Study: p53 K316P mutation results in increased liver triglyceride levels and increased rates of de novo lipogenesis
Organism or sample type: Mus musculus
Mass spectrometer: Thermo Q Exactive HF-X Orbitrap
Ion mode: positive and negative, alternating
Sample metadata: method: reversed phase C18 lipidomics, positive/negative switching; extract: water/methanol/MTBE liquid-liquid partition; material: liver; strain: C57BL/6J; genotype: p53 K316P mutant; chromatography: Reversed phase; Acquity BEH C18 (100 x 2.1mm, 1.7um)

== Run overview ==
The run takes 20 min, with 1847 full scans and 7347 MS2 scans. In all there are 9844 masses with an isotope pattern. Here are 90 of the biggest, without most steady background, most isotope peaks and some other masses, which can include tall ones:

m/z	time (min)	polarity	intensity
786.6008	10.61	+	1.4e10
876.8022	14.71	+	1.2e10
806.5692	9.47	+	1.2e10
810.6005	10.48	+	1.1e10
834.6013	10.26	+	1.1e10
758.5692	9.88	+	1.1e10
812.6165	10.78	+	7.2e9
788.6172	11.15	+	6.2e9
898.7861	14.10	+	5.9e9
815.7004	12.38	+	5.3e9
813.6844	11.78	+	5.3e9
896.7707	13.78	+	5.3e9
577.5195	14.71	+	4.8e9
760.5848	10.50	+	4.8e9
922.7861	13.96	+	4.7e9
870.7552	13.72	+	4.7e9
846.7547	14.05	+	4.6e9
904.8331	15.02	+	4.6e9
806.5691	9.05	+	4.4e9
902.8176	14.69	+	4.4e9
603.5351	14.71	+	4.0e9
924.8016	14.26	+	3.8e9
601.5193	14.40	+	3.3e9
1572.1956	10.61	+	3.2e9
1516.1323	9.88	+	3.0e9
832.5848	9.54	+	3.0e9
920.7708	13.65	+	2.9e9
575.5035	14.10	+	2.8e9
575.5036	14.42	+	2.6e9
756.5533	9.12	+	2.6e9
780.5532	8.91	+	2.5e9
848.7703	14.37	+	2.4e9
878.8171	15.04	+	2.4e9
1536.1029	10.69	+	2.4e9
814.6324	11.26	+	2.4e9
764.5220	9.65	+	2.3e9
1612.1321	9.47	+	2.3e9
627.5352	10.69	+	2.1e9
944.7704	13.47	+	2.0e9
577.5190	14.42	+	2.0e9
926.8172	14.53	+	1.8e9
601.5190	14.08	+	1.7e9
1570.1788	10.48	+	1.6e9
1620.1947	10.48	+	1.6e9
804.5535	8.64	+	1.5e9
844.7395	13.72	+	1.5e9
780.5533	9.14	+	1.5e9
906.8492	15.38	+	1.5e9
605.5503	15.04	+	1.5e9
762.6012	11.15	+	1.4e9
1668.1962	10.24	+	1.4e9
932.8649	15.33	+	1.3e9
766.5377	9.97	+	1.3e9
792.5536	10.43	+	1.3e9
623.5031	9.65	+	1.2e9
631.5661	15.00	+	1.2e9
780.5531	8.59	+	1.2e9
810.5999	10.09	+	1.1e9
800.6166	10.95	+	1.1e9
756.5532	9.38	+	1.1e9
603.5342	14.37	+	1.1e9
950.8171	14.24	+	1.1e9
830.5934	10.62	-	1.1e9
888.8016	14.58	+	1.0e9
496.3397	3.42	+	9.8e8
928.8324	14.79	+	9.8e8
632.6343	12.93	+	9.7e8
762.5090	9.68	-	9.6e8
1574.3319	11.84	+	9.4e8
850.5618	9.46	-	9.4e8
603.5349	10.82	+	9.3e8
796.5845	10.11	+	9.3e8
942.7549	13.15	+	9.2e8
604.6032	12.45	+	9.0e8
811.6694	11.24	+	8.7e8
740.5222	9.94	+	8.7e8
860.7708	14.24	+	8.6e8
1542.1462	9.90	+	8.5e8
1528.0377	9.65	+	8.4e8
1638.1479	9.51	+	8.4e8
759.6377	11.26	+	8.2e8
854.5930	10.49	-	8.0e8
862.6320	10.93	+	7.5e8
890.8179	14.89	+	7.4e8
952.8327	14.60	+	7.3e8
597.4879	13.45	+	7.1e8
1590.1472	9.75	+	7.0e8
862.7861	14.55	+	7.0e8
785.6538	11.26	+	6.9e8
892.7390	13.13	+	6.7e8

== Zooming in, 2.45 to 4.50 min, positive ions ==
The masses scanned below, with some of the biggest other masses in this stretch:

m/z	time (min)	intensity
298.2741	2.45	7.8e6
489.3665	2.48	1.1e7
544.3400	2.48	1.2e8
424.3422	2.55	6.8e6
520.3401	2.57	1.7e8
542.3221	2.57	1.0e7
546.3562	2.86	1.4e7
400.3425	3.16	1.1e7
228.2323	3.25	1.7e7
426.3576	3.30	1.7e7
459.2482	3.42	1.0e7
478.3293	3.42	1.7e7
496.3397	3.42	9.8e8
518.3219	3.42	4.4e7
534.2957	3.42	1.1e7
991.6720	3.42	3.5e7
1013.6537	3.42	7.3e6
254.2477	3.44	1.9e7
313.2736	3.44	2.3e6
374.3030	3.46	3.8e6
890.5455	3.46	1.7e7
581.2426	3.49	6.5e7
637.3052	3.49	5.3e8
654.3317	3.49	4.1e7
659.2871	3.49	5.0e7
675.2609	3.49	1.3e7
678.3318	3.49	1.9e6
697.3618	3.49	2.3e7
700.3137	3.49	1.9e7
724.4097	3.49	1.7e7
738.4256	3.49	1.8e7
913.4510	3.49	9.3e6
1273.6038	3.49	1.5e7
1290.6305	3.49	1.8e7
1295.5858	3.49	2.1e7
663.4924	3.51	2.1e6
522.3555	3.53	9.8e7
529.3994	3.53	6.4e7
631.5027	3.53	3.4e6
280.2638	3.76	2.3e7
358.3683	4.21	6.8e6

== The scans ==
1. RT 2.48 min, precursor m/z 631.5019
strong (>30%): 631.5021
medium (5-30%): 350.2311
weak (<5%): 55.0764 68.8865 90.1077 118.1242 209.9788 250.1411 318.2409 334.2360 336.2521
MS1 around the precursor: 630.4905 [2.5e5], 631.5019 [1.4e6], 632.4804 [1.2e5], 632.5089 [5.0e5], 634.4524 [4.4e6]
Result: Best ion formula, uncertain: C36H68N2NaO5+. (p = 0.70)

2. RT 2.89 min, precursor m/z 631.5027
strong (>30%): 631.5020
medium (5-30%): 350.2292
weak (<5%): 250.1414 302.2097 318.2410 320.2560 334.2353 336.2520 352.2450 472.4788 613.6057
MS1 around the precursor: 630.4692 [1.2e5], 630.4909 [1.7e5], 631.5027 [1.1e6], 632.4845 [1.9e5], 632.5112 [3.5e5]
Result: Best ion formula, uncertain: C36H68N2NaO5+. (p = 0.70)

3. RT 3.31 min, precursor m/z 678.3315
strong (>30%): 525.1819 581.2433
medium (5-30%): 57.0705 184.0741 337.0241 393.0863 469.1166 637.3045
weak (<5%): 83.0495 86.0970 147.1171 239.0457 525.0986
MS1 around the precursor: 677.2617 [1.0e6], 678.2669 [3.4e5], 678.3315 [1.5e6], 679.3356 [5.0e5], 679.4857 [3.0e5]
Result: Best ion formula, uncertain: C35H54NO8P2+. Another ion of the same compound would help confirm this. (p = 0.74)

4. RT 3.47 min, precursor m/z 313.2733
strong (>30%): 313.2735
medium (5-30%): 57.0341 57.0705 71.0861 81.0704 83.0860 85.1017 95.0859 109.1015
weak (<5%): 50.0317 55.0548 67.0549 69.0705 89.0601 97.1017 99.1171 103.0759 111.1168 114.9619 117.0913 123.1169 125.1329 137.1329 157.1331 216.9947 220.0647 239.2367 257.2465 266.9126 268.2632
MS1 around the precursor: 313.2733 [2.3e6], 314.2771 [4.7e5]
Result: Assigned product ions: 95.0859 C7H11+, 85.1017 C6H13+, 83.0860 C6H11+, 81.0704 C6H9+, 71.0861 C5H11+, 57.0705 C4H9+. Composition C19H37O3+; not identified further. (p = 1.00)

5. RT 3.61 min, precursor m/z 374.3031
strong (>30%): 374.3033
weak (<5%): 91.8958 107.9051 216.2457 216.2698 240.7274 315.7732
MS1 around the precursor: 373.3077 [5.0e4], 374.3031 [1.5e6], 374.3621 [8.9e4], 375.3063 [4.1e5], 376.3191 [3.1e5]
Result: Composition C22H41NNaO2+; not identified further. Another ion of the same compound would help confirm this.

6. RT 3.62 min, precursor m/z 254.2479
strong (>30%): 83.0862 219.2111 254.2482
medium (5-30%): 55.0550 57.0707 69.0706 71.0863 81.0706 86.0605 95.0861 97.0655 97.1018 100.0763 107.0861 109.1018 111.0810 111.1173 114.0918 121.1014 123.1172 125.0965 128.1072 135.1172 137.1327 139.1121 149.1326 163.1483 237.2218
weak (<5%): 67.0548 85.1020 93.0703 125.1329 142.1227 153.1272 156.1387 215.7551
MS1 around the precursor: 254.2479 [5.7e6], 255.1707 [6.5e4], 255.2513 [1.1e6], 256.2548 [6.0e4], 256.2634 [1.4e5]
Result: C16H32NO+; most likely C16H31NO as [M+H]+. No structure assigned. (p = 0.75)

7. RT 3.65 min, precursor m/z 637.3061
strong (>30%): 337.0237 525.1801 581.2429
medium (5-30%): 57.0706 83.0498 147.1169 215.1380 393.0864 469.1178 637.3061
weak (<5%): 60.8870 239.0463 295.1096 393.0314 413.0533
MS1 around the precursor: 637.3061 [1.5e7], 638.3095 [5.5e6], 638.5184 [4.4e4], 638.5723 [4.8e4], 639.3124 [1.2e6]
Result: Tentatively CC(C)(C)c1ccc(OP2(=O)OCC3(CO2)COP(=O)(Oc2ccc(C(C)(C)C)cc2C(C)(C)C)OC3)c(C(C)(C)C)c1 (C33H50O8P2, [M+H]+). (p = 0.65).
Structure candidates for C33H50O8P2 [M+H]+, most likely first:
  65% CC(C)(C)c1ccc(OP2(=O)OCC3(CO2)COP(=O)(Oc2ccc(C(C)(C)C)cc2C(C)(C)C)OC3)c(C(C)(C)C)c1
  35% something else

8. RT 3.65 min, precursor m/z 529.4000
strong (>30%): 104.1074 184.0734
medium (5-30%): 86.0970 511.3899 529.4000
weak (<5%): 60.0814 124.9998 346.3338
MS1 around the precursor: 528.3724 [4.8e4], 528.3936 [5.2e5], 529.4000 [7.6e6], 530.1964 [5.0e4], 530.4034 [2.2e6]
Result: Ranked ion formulas (unconfirmed): C32H53N2O4+ 0.82; C25H58N2O7P+ 0.16. Assuming C32H53N2O4+: peaks explained: 511.3899 C32H51N2O3+, 104.1074 C5H14NO+, 86.0970 C5H12N+.

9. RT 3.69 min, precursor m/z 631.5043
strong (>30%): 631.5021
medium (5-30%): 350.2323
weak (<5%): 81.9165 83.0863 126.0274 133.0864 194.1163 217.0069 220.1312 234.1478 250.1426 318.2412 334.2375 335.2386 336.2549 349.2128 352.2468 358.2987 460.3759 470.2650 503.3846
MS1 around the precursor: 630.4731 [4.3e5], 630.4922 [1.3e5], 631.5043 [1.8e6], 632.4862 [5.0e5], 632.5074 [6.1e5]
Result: Fragment formulas: 350.2323 C18H33NNaO4+, 318.2412 C18H33NNaO2+, 250.1426 C12H21NNaO3+. Best ion formula, uncertain: C36H68N2NaO5+. (p = 0.70)

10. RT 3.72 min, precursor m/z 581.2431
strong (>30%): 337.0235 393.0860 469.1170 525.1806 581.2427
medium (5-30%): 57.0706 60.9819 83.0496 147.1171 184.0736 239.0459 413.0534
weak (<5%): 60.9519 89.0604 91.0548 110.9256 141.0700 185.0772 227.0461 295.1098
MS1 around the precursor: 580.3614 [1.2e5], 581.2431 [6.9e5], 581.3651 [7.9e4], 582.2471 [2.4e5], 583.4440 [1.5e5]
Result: Appears at about the same time as scan 7, whose fragments include this mass, so it may be a piece formed before the scan. Without that clue: Losses from the precursor: C4H8 to 525.1806. By mass alone: 147.1171 C11H15+, 83.0496 C5H7O+, 57.0706 C4H9+.

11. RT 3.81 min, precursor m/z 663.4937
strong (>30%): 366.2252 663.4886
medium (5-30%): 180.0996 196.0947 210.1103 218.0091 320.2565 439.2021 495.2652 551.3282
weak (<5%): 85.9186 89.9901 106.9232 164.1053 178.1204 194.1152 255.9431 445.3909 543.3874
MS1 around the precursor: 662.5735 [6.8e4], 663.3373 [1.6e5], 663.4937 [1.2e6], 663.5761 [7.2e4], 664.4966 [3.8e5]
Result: Ranked ion formulas (unconfirmed): C36H68N2NaO7+ 0.11.

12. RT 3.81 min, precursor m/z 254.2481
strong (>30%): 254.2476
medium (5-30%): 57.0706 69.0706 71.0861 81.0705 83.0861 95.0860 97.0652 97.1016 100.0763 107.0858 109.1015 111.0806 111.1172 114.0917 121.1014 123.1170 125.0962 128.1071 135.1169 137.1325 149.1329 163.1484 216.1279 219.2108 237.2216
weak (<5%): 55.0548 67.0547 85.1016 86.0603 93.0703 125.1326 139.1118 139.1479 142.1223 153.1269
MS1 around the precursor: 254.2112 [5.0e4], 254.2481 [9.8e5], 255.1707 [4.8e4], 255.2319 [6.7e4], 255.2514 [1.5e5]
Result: Peaks explained: 219.2108 C16H27+, 83.0861 C6H11+. C16H32NO+; most likely C16H31NO as [M+H]+. No structure assigned. (p = 0.75)

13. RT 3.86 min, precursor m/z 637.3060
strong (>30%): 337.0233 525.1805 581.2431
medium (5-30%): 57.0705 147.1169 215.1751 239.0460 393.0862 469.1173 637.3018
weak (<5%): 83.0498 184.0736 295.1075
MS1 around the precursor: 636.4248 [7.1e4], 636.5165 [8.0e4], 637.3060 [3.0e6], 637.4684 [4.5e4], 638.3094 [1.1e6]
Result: Assigned ions: 581.2431 C29H43O8P2+, 525.1805 C25H35O8P2+. Tentatively CC(C)(C)c1ccc(OP2(=O)OCC3(CO2)COP(=O)(Oc2ccc(C(C)(C)C)cc2C(C)(C)C)OC3)c(C(C)(C)C)c1 (C33H50O8P2, [M+H]+). (p = 0.65).
Structure candidates for C33H50O8P2 [M+H]+, most likely first:
  65% CC(C)(C)c1ccc(OP2(=O)OCC3(CO2)COP(=O)(Oc2ccc(C(C)(C)C)cc2C(C)(C)C)OC3)c(C(C)(C)C)c1
  35% something else

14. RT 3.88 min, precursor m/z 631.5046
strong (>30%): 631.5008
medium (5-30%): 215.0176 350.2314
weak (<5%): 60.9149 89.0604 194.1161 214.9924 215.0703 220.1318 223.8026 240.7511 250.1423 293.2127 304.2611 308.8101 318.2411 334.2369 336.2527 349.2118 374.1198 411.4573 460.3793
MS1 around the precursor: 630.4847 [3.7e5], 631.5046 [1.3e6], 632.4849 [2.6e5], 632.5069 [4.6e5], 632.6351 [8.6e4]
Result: Best ion formula, uncertain: C36H68N2NaO5+. A better scan would help confirm this. (p = 0.69)

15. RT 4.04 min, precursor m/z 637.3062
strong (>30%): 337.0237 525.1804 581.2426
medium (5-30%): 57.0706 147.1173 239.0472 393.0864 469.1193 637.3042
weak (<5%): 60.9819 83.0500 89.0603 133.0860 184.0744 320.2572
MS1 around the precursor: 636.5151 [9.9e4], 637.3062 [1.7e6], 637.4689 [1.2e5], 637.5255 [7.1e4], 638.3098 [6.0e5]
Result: Assigned ions: 581.2426 C29H43O8P2+, 525.1804 C25H35O8P2+, 393.0864 C15H23O8P2+, 337.0237 C11H15O8P2+. Tentatively CC(C)(C)c1ccc(OP2(=O)OCC3(CO2)COP(=O)(Oc2ccc(C(C)(C)C)cc2C(C)(C)C)OC3)c(C(C)(C)C)c1 (C33H50O8P2, [M+H]+). (p = 0.65).
Structure candidates for C33H50O8P2 [M+H]+, most likely first:
  65% CC(C)(C)c1ccc(OP2(=O)OCC3(CO2)COP(=O)(Oc2ccc(C(C)(C)C)cc2C(C)(C)C)OC3)c(C(C)(C)C)c1
  35% something else

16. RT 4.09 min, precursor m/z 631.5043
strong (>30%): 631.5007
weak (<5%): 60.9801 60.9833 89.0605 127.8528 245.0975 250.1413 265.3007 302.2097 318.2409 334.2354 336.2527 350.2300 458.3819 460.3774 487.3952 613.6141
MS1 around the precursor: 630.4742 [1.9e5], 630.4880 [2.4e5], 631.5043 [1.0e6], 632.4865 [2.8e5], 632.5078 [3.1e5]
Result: Best ion formula, uncertain: C36H68N2NaO5+. A better scan would help confirm this. (p = 0.69)

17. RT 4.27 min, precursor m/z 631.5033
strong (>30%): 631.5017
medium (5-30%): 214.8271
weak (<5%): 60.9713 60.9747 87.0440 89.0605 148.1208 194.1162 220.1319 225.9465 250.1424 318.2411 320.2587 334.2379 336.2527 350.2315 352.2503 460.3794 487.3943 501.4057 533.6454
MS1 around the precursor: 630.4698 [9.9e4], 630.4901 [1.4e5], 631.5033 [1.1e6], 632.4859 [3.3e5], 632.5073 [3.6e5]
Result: Best ion formula, uncertain: C36H68N2NaO5+. A better scan would help confirm this. (p = 0.69)

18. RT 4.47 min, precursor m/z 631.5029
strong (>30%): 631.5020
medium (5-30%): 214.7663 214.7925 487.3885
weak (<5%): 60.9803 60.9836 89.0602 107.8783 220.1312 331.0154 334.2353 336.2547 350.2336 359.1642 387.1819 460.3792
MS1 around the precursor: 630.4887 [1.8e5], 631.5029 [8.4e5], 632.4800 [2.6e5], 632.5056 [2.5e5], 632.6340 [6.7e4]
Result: Best ion formula, uncertain: C36H68N2NaO5+. A better scan would help confirm this.

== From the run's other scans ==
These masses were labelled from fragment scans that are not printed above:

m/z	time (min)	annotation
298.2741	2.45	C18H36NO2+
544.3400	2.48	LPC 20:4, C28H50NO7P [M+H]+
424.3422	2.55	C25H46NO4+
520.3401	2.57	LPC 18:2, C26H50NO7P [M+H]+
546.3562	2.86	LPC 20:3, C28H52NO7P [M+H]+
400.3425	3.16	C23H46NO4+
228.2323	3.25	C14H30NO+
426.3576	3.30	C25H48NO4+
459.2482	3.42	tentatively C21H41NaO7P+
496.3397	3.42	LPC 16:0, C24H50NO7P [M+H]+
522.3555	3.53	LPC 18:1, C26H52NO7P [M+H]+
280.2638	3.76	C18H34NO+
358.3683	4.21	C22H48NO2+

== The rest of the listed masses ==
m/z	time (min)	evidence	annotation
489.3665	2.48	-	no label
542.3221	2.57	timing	probably [M+Na]+ of the molecule that gives 520.3401 (LPC 18:2)
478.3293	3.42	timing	probably [M+H-H2O]+ of the molecule that gives 496.3397 (LPC 16:0)
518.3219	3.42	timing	probably [M+Na]+ of the molecule that gives 496.3397 (LPC 16:0)
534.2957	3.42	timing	probably [M+K]+ of the molecule that gives 496.3397 (LPC 16:0)
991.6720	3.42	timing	probably [2M+H]+ of the molecule that gives 496.3397 (LPC 16:0)
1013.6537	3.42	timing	probably [2M+Na]+ of the molecule that gives 496.3397 (LPC 16:0)
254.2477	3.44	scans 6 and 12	probably C16H31NO [M+H]+
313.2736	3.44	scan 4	C19H37O3+
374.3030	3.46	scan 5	probably C22H41NNaO2+
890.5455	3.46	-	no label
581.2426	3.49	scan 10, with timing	probably an in-source fragment of the molecule that gives 637.3052 (C33H50O8P2), usually a lab contaminant
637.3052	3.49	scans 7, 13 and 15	tentatively CC(C)(C)c1ccc(OP2(=O)OCC3(CO2)COP(=O)(Oc2ccc(C(C)(C)C)cc2C(C)(C)C)OC3)c(C(C)(C)C)c1, C33H50O8P2 [M+H]+, usually a lab contaminant
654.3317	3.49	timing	probably [M+NH4]+ of the molecule that gives 637.3052 (C33H50O8P2), usually a lab contaminant
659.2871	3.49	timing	probably [M+Na]+ of the molecule that gives 637.3052 (C33H50O8P2), usually a lab contaminant
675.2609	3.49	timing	probably [M+K]+ of the molecule that gives 637.3052 (C33H50O8P2), usually a lab contaminant
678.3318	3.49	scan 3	tentatively C35H54NO8P2+
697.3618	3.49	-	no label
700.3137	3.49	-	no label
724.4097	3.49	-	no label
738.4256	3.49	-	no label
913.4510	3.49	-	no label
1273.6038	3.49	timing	probably [2M+H]+ of the molecule that gives 637.3052 (C33H50O8P2), usually a lab contaminant
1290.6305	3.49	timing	probably [2M+NH4]+ of the molecule that gives 637.3052 (C33H50O8P2), usually a lab contaminant
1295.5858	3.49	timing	probably [2M+Na]+ of the molecule that gives 637.3052 (C33H50O8P2), usually a lab contaminant
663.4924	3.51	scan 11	no label
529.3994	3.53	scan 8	no label
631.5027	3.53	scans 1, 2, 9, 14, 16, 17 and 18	tentatively C36H68N2NaO5+

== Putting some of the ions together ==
- At 2.57 min, 2 masses probably come from one molecule, LPC 18:2 (C26H50NO7P): 520.3401 [M+H]+ and 542.3221 [M+Na]+.
- At 3.42 min, 6 masses probably come from one molecule, LPC 16:0 (C24H50NO7P): 496.3397 [M+H]+, 518.3219 [M+Na]+, 534.2957 [M+K]+, 478.3293 [M+H-H2O]+, 991.6720 [2M+H]+ and 1013.6537 [2M+Na]+.
- At 3.49 min, 8 masses probably come from one molecule, tentatively CC(C)(C)c1ccc(OP2(=O)OCC3(CO2)COP(=O)(Oc2ccc(C(C)(C)C)cc2C(C)(C)C)OC3)c(C(C)(C)C)c1 (C33H50O8P2), usually a lab contaminant: 637.3052 [M+H]+, 659.2871 [M+Na]+, 654.3317 [M+NH4]+, 675.2609 [M+K]+, 1273.6038 [2M+H]+, 1295.5858 [2M+Na]+, 1290.6305 [2M+NH4]+ and 581.2426 fragment.